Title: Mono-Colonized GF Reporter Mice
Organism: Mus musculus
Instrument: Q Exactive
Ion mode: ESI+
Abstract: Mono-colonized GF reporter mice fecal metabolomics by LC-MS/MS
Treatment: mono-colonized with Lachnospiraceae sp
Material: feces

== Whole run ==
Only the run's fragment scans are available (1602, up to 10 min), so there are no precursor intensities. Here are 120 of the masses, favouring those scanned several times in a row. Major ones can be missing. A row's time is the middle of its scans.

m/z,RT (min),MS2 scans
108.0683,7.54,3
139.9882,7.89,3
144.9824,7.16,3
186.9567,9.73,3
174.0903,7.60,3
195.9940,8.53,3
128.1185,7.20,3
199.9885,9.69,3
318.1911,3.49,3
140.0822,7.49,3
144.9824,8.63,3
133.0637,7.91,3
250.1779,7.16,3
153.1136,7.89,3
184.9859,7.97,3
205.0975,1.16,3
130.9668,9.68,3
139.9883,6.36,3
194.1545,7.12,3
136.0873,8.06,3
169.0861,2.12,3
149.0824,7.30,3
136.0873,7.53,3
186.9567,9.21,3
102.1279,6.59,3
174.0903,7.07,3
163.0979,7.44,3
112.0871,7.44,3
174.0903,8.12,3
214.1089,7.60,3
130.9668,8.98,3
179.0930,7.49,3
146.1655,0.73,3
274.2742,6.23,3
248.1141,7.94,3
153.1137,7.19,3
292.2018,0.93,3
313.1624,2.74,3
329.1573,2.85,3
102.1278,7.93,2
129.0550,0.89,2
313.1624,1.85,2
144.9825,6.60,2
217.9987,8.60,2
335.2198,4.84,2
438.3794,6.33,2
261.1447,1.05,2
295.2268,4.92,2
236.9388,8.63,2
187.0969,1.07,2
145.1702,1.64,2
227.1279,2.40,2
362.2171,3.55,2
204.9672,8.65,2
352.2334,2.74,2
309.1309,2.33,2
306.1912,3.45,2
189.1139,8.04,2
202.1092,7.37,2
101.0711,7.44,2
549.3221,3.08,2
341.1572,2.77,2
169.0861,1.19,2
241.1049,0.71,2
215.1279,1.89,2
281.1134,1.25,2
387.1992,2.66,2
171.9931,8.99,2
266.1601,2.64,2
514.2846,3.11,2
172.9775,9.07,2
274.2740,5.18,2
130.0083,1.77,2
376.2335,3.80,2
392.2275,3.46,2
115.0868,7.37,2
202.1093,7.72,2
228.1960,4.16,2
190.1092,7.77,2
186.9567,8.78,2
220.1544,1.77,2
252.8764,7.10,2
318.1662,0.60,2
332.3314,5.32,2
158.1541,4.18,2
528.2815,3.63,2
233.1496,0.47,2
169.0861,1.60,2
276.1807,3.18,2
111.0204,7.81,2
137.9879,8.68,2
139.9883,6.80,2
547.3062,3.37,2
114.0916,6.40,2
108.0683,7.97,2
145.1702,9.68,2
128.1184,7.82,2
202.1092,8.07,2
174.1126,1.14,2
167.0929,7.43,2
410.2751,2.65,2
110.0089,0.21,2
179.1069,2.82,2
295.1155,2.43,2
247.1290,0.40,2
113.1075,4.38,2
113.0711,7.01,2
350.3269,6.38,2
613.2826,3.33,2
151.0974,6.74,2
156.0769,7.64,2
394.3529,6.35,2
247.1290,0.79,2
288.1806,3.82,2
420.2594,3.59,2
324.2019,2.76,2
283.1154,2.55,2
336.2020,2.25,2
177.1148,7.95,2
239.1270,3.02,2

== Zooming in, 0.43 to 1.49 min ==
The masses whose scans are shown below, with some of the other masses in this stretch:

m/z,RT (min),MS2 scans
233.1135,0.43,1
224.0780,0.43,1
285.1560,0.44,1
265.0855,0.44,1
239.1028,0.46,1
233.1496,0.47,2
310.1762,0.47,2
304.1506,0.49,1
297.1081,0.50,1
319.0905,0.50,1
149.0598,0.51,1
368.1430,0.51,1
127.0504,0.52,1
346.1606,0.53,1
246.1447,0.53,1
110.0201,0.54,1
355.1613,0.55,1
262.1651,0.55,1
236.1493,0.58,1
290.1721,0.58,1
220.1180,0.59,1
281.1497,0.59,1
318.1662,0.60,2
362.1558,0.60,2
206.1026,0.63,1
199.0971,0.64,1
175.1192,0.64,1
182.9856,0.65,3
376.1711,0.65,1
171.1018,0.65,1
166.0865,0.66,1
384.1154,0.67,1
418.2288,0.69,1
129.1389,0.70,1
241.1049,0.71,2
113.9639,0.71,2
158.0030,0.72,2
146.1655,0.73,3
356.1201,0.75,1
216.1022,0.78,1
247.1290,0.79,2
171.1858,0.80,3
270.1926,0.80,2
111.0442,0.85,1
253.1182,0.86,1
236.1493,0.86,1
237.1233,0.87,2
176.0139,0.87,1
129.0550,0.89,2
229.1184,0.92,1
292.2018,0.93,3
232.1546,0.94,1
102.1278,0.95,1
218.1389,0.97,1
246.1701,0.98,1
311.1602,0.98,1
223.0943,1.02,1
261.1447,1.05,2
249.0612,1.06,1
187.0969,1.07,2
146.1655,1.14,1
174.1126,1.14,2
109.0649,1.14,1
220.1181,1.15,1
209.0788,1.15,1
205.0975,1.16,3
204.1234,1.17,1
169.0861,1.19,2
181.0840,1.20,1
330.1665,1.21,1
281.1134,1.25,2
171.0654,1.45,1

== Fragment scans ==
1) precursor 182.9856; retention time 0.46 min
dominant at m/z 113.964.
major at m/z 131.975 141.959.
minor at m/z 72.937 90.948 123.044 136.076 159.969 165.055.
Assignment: Reads as inorganic or metal-containing ion.

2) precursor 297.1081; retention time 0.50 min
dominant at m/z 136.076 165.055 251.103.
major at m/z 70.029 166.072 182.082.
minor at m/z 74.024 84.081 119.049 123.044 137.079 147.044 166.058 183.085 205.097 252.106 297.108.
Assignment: [M+H]+ of C13H16N2O6; best candidate, uncertain: NC(CC(=O)NC(Cc1ccc(O)cc1)C(=O)O)C(=O)O.
Possible structures for C13H16N2O6 [M+H]+ (probability): 62% NC(CC(=O)NC(Cc1ccc(O)cc1)C(=O)O)C(=O)O; 9% Aspartyltyrosine, NC(CC(=O)O)C(=O)NC(Cc1ccc(O)cc1)C(=O)O; 29% not listed
Peak formulas, by exact mass: 70.029 C3H4NO+; 74.024 C2H4NO2+; 84.081 C5H10N+; 119.049 C8H7O+; 123.044 C7H7O2+; 136.076 C8H10NO+; 147.044 C9H7O2+; 165.055 C9H9O3+; 182.082 C9H12NO3+; 205.097 C11H13N2O2+; 251.103 C12H15N2O4+; 297.108 C13H17N2O6+ precursor

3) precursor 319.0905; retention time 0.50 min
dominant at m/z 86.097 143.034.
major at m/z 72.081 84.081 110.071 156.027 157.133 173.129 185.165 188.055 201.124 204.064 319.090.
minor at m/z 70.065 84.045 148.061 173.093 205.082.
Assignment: Comes out with scan 2, and the two masses fit one molecule, C13H16N2O6, as [M+H]+ there and [M+Na]+ here. So this ion is probably C13H16N2NaO6+.
Peak formulas, by exact mass: 70.065 C4H8N+; 72.081 C4H10N+; 84.045 C4H6NO+; 84.081 C5H10N+; 86.097 C5H12N+; 143.034 C6H7O4+; 148.061 C5H10NO4+; 156.027 C4H7NNaO4+; 173.093 C7H13N2O3+; 204.064 C9H11NNaO3+; 205.082 C7H13N2O5+; 319.090 C13H16N2NaO6+ precursor

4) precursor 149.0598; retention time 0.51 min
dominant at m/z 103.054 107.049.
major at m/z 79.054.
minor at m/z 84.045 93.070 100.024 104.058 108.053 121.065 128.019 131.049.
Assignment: Likely formula C9H8O2 ([M+H]+, ion C9H9O2+).
Peak formulas, by exact mass: 79.054 C6H7+; 93.070 C7H9+; 103.054 C8H7+; 107.049 C7H7O+; 121.065 C8H9O+; 131.049 C9H7O+

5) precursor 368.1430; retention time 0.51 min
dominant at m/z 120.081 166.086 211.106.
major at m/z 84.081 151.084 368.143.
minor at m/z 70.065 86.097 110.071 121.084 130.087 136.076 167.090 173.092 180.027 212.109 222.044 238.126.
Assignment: Likely formula C14H23N3O7 ([M+Na]+, ion C14H23N3NaO7+).
Possible structures for C14H23N3O7 [M+Na]+ (probability): 15% CC(=O)NCCCCC(NC(=O)C(CC(=O)O)NC(C)=O)C(=O)O (in silico); 85% not listed
Peak formulas, by exact mass: 70.065 C4H8N+; 84.081 C5H10N+; 86.097 C5H12N+; 110.071 C5H8N3+; 120.081 C8H10N+; 130.087 C6H12NO2+; 136.076 C8H10NO+; 151.084 C6H12N2NaO+; 166.086 C9H12NO2+; 173.092 C7H13N2O3+; 180.027 C6H7NNaO4+; 211.106 C8H16N2NaO3+; 368.143 C14H23N3NaO7+ precursor

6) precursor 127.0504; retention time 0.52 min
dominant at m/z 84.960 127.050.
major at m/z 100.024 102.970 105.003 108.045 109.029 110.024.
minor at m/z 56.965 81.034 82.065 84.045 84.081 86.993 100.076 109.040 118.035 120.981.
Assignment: Likely formula C5H6N2O2 ([M+H]+, ion C5H7N2O2+).

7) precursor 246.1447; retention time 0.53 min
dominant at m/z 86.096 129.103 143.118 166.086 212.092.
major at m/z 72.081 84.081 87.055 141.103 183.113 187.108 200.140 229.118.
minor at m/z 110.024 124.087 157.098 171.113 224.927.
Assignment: Likely formula C10H19N3O4 ([M+H]+, ion C10H20N3O4+).
Peak formulas, by exact mass: 72.081 C4H10N+; 84.081 C5H10N+; 86.096 C5H12N+; 87.055 C3H7N2O+; 110.024 C5H4NO2+; 124.087 C6H10N3+; 129.103 C6H13N2O+; 141.103 C7H13N2O+; 143.118 C7H15N2O+; 157.098 C7H13N2O2+; 166.086 C9H12NO2+; 171.113 C8H15N2O2+; 183.113 C9H15N2O2+; 187.108 C8H15N2O3+; 200.140 C9H18N3O2+; 229.118 C10H17N2O4+

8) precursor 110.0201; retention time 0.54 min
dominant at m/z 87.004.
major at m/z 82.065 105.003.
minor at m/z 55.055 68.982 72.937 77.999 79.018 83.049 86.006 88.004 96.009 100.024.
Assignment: Reads as inorganic or metal-containing ion.

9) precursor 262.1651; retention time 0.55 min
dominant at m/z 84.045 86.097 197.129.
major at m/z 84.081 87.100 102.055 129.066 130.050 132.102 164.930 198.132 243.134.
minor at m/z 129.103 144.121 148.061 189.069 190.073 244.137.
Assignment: The ion is C12H24NO5+. A better scan would help confirm this.

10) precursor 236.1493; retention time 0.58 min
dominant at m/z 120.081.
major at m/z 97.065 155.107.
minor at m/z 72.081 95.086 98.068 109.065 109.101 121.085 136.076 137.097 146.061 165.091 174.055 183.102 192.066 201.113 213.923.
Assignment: The ion is C10H22NO5+.
Peak formulas, by exact mass: 95.086 C7H11+; 97.065 C6H9O+; 109.065 C7H9O+; 109.101 C8H13+; 137.097 C9H13O+; 155.107 C9H15O2+; 165.091 C10H13O2+; 183.102 C10H15O3+; 201.113 C10H17O4+

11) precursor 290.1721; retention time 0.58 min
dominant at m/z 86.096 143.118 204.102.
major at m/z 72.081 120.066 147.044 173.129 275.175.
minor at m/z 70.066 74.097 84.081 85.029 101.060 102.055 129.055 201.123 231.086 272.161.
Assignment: Likely formula C12H23N3O5 ([M+H]+, ion C12H24N3O5+).
Possible structures for C12H23N3O5 [M+H]+ (probability): 8% Gly-Leu-Thr, CC(C)CC(NC(=O)CN)C(=O)NC(C(=O)O)C(C)O; 4% Leu-Gly-Thr, CC(C)CC(N)C(=O)NCC(=O)NC(C(=O)O)C(C)O; 88% not listed
Peak formulas, by exact mass: 70.066 C4H8N+; 72.081 C4H10N+; 74.097 C4H12N+; 84.081 C5H10N+; 85.029 C4H5O2+; 86.096 C5H12N+; 101.060 C5H9O2+; 102.055 C4H8NO2+; 120.066 C4H10NO3+; 129.055 C6H9O3+; 143.118 C7H15N2O+; 147.044 C9H7O2+; 173.129 C8H17N2O2+; 201.123 C9H17N2O3+; 272.161 C12H22N3O4+

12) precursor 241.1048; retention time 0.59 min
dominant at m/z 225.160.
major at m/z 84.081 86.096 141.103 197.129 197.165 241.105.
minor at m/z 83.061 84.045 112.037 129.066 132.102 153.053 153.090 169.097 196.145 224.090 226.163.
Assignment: Low-mass fragments fit 169.097 C8H13N2O2+, 132.102 C6H14NO2+, 86.096 C5H12N+, 84.081 C5H10N+, 84.045 C4H6NO+, 83.061 C4H7N2+. Often a marker: 86.096 (leucine or isoleucine immonium), 84.081 (lysine or pipecolate immonium); isomers are possible.

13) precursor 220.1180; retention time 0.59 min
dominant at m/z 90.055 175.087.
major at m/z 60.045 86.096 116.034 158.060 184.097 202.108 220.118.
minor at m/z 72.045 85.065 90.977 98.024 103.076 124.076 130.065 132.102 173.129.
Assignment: Likely pantothenic acid, CC(C)(CO)C(O)C(=O)NCCC(=O)O (C9H17NO5, [M+H]+).
Possible structures for C9H17NO5 [M+H]+ (probability): 84% pantothenic acid, CC(C)(CO)C(O)C(=O)NCCC(=O)O; 16% not listed
Peak formulas, by exact mass: 60.045 C2H6NO+; 72.045 C3H6NO+; 85.065 C5H9O+; 86.096 C5H12N+; 90.055 C3H8NO2+; 98.024 C4H4NO2+; 103.076 C5H11O2+ from *C(O)C(C)(C)CO; 116.034 C4H6NO3+ from *C(=O)NCCC(=O)O; 124.076 C7H10NO+; 130.065 C9H8N+; 132.102 C6H14NO2+; 184.097 C9H14NO3+; 202.108 C9H16NO4+; 220.118 C9H18NO5+ precursor

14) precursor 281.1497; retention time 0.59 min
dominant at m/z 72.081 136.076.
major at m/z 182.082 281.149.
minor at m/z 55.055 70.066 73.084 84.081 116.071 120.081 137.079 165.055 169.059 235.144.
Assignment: C14H20N2O4, [M+H]+: Val-Tyr or an isomer (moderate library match). CC(C)C(N)C(=O)NC(Cc1ccc(O)cc1)C(=O)O.
Peak formulas, by exact mass: 55.055 C4H7+; 72.081 C4H10N+; 136.076 C8H10NO+; 165.055 C9H9O3+; 182.082 C9H12NO3+; 235.144 C13H19N2O2+; 281.149 C14H21N2O4+ precursor

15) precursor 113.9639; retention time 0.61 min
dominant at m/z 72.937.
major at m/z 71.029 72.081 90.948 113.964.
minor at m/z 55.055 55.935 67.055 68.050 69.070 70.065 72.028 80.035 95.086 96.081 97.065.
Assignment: Probably not a sample metabolite as such: iron adduct ion, FeC2H4NO+.

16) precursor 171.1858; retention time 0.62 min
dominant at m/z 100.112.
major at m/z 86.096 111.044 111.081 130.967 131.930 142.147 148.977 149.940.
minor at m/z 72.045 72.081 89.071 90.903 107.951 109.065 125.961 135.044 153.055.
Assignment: The ion is C10H23N2+. A better scan would help confirm this. Much of the strong signal is not assigned to this ion.

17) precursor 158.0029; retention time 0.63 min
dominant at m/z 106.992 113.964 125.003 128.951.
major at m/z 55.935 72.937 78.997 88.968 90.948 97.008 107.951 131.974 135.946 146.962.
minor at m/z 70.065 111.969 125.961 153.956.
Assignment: Probably not a sample metabolite as such: iron adduct ion, FeC5H10O2+. A better scan would help confirm this.

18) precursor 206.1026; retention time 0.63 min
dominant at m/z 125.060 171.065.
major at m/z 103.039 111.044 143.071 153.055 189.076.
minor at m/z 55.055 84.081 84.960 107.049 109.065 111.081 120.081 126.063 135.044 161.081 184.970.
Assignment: Likely formula C8H12O5 ([M+NH4]+, ion C8H16NO5+).
Peak formulas, by exact mass: 55.055 C4H7+; 103.039 C4H7O3+; 107.049 C7H7O+; 109.065 C7H9O+; 111.044 C6H7O2+; 111.081 C7H11O+; 125.060 C7H9O2+; 135.044 C8H7O2+; 143.071 C7H11O3+; 153.055 C8H9O3+; 161.081 C7H13O4+; 171.065 C8H11O4+; 189.076 C8H13O5+

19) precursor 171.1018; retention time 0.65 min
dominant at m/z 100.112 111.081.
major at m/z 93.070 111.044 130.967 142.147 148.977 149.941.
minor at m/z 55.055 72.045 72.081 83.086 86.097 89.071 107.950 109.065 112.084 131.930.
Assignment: Likely formula C9H14O3 ([M+H]+, ion C9H15O3+). Much of the strong signal is not assigned to this ion.

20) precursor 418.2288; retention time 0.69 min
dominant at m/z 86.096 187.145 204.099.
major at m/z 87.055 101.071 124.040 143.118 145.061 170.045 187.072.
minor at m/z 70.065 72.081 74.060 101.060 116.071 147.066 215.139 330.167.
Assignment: Likely formula C17H31N5O7 ([M+H]+, ion C17H32N5O7+).
Possible structures for C17H31N5O7 [M+H]+ (probability): 10% CC(C)CC(NC(=O)C(N)C(C)O)C(=O)NC(CC(N)=O)C(=O)NC(C)C(=O)O (in silico); 4% CCC(C)C(NC(=O)C(N)C(C)O)C(=O)NC(CC(N)=O)C(=O)NC(C)C(=O)O (in silico); 86% not listed
Peak formulas, by exact mass: 70.065 C4H8N+; 72.081 C4H10N+; 74.060 C3H8NO+; 86.096 C5H12N+; 87.055 C3H7N2O+; 101.060 C5H9O2+; 101.071 C4H9N2O+; 116.071 C5H10NO2+; 124.040 C6H6NO2+; 143.118 C7H15N2O+; 145.061 C5H9N2O3+; 147.066 C6H11O4+; 170.045 C7H8NO4+; 187.072 C7H11N2O4+; 187.145 C9H19N2O2+; 204.099 C7H14N3O4+; 215.139 C10H19N2O3+; 330.167 C14H24N3O6+

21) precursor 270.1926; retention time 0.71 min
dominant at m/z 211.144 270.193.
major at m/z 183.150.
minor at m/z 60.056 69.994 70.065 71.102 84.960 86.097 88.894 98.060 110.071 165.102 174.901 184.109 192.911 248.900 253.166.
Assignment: Likely formula C12H23N5O2 ([M+H]+, ion C12H24N5O2+). Class: Carboxylic acids and derivatives.
Possible structures for C12H23N5O2 [M+H]+ (probability): 36% cyclo(L-Leu-Arg), CC(C)CC1NC(=O)C(CCCNC(=N)N)NC1=O; 8% CCC(C)C1NC(=O)C(CCCNC(=N)N)NC1=O (in silico); 56% not listed
Peak formulas, by exact mass: 70.065 C4H8N+; 86.097 C5H12N+; 98.060 C5H8NO+; 110.071 C5H8N3+; 165.102 C9H13N2O+; 183.150 C10H19N2O+; 184.109 C8H14N3O2+; 211.144 C11H19N2O2+; 253.166 C12H21N4O2+; 270.193 C12H24N5O2+ precursor

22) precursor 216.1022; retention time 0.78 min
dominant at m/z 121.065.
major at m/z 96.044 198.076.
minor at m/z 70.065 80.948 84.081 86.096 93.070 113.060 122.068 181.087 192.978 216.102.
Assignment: The ion is C13H14NO2+.
Peak formulas, by exact mass: 70.065 C4H8N+; 84.081 C5H10N+; 93.070 C7H9+; 96.044 C5H6NO+; 113.060 C6H9O2+; 121.065 C8H9O+; 216.102 C13H14NO2+ precursor

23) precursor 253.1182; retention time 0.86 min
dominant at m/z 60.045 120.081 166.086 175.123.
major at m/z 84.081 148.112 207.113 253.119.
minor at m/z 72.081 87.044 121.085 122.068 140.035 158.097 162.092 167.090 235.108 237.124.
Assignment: Tentative: Ser-phe (C12H16N2O4, [M+H]+), NC(CO)C(=O)NC(Cc1ccccc1)C(=O)O, or a close isomer.
Peak formulas, by exact mass: 60.045 C2H6NO+; 72.081 C4H10N+; 84.081 C5H10N+; 120.081 C8H10N+; 162.092 C10H12NO+; 166.086 C9H12NO2+; 207.113 C11H15N2O2+; 235.108 C12H15N2O3+; 253.119 C12H17N2O4+ precursor

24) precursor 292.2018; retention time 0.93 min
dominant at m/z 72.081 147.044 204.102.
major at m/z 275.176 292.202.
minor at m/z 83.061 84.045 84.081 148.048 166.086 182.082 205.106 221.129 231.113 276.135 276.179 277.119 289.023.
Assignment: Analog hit: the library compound | NCCCCNCCCNC(=O)C=Cc1ccccc1 | [M+H]+ | delta +15.9949 | +O. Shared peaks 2, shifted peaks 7. Likely C16H25N3O2, observed as [M+H]+. Reads as an extra oxygen (hydroxylated or oxidized form). The scaffold is a hypothesis.
Peak formulas, by exact mass: 72.081 C4H10N+; 147.044 C9H7O2+; 204.102 C12H14NO2+; 221.129 C12H17N2O2+; 275.176 C16H23N2O2+; 292.202 C16H26N3O2+ precursor

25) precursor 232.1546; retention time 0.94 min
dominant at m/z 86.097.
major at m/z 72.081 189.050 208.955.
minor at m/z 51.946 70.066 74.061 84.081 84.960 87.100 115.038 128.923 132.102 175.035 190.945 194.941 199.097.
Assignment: The ion is C11H22NO4+.
Peak formulas, by exact mass: 70.066 C4H8N+; 72.081 C4H10N+; 74.061 C3H8NO+; 84.081 C5H10N+; 86.097 C5H12N+; 115.038 C5H7O3+; 132.102 C6H14NO2+

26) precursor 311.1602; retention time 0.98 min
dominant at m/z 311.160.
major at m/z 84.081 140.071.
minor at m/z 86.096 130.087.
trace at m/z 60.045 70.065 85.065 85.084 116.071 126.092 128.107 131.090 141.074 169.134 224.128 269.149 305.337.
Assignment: Likely formula C15H22N2O5 ([M+H]+, ion C15H23N2O5+).
Possible structures for C15H22N2O5 [M+H]+ (probability): 7% COc1cn(CCCCC(NC(C)=O)C(=O)O)c(C)cc1=O (in silico); 3% CCc1c(O)c(=O)ccn1CCCCC(NC(C)=O)C(=O)O (in silico); 90% not listed
Peak formulas, by exact mass: 60.045 C2H6NO+; 70.065 C4H8N+; 84.081 C5H10N+; 85.065 C5H9O+; 86.096 C5H12N+; 116.071 C5H10NO2+; 126.092 C7H12NO+; 128.107 C7H14NO+; 130.087 C6H12NO2+; 140.071 C7H10NO2+; 169.134 C9H17N2O+; 224.128 C12H18NO3+; 269.149 C13H21N2O4+; 311.160 C15H23N2O5+ precursor

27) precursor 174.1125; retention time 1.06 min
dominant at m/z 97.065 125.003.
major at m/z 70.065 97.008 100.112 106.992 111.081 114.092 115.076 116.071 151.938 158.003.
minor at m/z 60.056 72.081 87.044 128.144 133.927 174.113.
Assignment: The ion is C8H16NO3+.
Peak formulas, by exact mass: 70.065 C4H8N+; 72.081 C4H10N+; 87.044 C4H7O2+; 97.065 C6H9O+; 100.112 C6H14N+; 111.081 C7H11O+; 114.092 C6H12NO+; 115.076 C6H11O2+; 116.071 C5H10NO2+; 174.113 C8H16NO3+ precursor

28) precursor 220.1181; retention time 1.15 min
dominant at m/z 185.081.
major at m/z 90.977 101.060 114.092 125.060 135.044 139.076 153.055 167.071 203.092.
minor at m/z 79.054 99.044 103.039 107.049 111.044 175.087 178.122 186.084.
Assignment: The ion is C9H18NO5+.
Peak formulas, by exact mass: 79.054 C6H7+; 99.044 C5H7O2+; 101.060 C5H9O2+; 103.039 C4H7O3+; 107.049 C7H7O+; 111.044 C6H7O2+; 125.060 C7H9O2+; 135.044 C8H7O2+; 139.076 C8H11O2+; 153.055 C8H9O3+; 167.071 C9H11O3+; 185.081 C9H13O4+; 203.092 C9H15O5+

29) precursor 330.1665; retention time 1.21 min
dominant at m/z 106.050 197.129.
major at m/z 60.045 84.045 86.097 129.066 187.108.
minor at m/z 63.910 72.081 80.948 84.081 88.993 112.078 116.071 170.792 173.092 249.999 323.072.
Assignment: The ion is C14H24N3O6+.
Peak formulas, by exact mass: 60.045 C2H6NO+; 72.081 C4H10N+; 84.045 C4H6NO+; 84.081 C5H10N+; 86.097 C5H12N+; 106.050 C3H8NO3+; 116.071 C5H10NO2+; 129.066 C5H9N2O2+; 173.092 C7H13N2O3+; 187.108 C8H15N2O3+; 197.129 C10H17N2O2+

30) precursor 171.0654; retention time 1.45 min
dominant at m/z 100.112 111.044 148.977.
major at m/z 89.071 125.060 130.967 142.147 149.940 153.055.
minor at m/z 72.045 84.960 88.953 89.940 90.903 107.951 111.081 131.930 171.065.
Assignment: Likely formula C8H10O4 ([M+H]+, ion C8H11O4+). Much of the strong signal is not assigned to this ion.

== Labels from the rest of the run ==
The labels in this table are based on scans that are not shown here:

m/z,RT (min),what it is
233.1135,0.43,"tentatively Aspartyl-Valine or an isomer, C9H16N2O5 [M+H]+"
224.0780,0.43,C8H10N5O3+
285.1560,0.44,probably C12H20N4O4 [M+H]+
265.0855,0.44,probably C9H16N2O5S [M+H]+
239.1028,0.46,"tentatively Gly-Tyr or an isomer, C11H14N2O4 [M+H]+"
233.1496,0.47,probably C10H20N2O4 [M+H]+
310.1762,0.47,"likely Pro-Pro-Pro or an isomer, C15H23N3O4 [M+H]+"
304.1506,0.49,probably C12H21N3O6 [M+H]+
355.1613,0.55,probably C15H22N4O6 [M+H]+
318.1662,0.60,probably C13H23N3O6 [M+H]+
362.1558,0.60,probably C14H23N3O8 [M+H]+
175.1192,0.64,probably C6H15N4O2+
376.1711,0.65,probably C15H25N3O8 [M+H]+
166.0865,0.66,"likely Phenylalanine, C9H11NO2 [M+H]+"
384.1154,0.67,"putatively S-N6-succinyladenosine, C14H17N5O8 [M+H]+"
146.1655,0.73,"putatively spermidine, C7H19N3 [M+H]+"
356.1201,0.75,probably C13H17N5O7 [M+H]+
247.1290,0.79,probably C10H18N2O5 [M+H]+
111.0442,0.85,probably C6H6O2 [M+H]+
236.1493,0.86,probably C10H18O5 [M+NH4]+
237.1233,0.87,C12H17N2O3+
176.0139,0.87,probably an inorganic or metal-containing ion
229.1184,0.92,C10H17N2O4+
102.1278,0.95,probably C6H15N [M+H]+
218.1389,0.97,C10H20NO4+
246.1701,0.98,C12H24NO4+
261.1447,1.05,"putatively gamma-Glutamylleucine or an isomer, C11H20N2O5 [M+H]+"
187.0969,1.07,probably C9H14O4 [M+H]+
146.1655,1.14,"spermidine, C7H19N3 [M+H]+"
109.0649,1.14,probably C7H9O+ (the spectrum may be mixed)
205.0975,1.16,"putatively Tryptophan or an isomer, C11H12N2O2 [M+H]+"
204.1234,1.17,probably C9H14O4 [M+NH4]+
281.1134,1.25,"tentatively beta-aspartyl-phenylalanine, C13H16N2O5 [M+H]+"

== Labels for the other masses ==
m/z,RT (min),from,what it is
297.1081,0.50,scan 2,"tentatively NC(CC(=O)NC(Cc1ccc(O)cc1)C(=O)O)C(=O)O, C13H16N2O6 [M+H]+"
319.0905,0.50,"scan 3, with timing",probably [M+Na]+ of the molecule that gives 297.1081 (tentatively NC(CC(=O)NC(Cc1ccc(O)cc1)C(=O)O)C(=O)O)
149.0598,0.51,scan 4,probably C9H8O2 [M+H]+
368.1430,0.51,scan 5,probably C14H23N3O7 [M+Na]+
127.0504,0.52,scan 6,probably C5H6N2O2 [M+H]+
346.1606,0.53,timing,probably [M+H]+ of the molecule that gives 368.1430 (C14H23N3O7)
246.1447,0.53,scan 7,probably C10H19N3O4 [M+H]+
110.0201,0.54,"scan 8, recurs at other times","probably an inorganic or metal-containing ion (perhaps background, or a peak's tail)"
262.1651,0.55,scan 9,probably C12H24NO5+
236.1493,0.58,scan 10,C10H22NO5+
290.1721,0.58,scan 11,probably C12H23N3O5 [M+H]+
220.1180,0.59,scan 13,"likely pantothenic acid, C9H17NO5 [M+H]+"
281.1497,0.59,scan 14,"tentatively Val-Tyr or an isomer, C14H20N2O4 [M+H]+"
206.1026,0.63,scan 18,probably C8H12O5 [M+NH4]+
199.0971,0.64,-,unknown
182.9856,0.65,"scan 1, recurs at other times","probably an inorganic or metal-containing ion (perhaps background, or a peak's tail)"
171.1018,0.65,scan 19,probably C9H14O3 [M+H]+ (the spectrum may be mixed)
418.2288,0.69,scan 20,probably C17H31N5O7 [M+H]+
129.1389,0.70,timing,probably [M+H-NH3]+ of the molecule that gives 146.1655 (putatively spermidine)
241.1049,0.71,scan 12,unknown
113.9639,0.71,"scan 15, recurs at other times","probably an iron adduct ion (perhaps background, or a peak's tail)"
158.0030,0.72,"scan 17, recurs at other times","probably an iron adduct ion (perhaps background, or a peak's tail)"
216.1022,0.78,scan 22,C13H14NO2+
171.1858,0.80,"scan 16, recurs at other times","probably C10H23N2+ (the spectrum may be mixed) (perhaps background, or a peak's tail)"
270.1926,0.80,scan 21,probably C12H23N5O2 [M+H]+
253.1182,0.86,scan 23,"tentatively Ser-phe or an isomer, C12H16N2O4 [M+H]+"
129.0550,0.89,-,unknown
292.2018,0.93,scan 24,probably C16H25N3O2 [M+H]+
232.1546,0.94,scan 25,C11H22NO4+
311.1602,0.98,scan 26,probably C15H22N2O5 [M+H]+
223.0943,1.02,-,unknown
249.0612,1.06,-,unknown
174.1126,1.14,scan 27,C8H16NO3+
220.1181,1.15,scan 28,C9H18NO5+
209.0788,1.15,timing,probably [M+Na]+ of the molecule that gives 187.0969 (C9H14O4)
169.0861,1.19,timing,probably [M+H-H2O]+ of the molecule that gives 204.1234 (C9H14O4)
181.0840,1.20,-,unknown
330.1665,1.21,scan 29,C14H24N3O6+
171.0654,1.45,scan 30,probably C8H10O4 [M+H]+ (the spectrum may be mixed)

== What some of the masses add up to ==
- At 0.50 min, 2 masses probably come from one molecule, tentatively NC(CC(=O)NC(Cc1ccc(O)cc1)C(=O)O)C(=O)O (C13H16N2O6): 297.1081 [M+H]+ and 319.0905 [M+Na]+.
- At 0.51 min, 2 masses probably come from one molecule, C14H23N3O7: 368.1430 [M+Na]+ and 346.1606 [M+H]+.
- At 0.73 min, 2 masses probably come from one molecule, putatively spermidine (C7H19N3): 146.1655 [M+H]+ and 129.1389 [M+H-NH3]+.
- At 1.07 min, 2 masses probably come from one molecule, C9H14O4: 187.0969 [M+H]+ and 209.0788 [M+Na]+.
- At 1.17 min, 2 masses probably come from one molecule, C9H14O4: 204.1234 [M+NH4]+ and 169.0861 [M+H-H2O]+.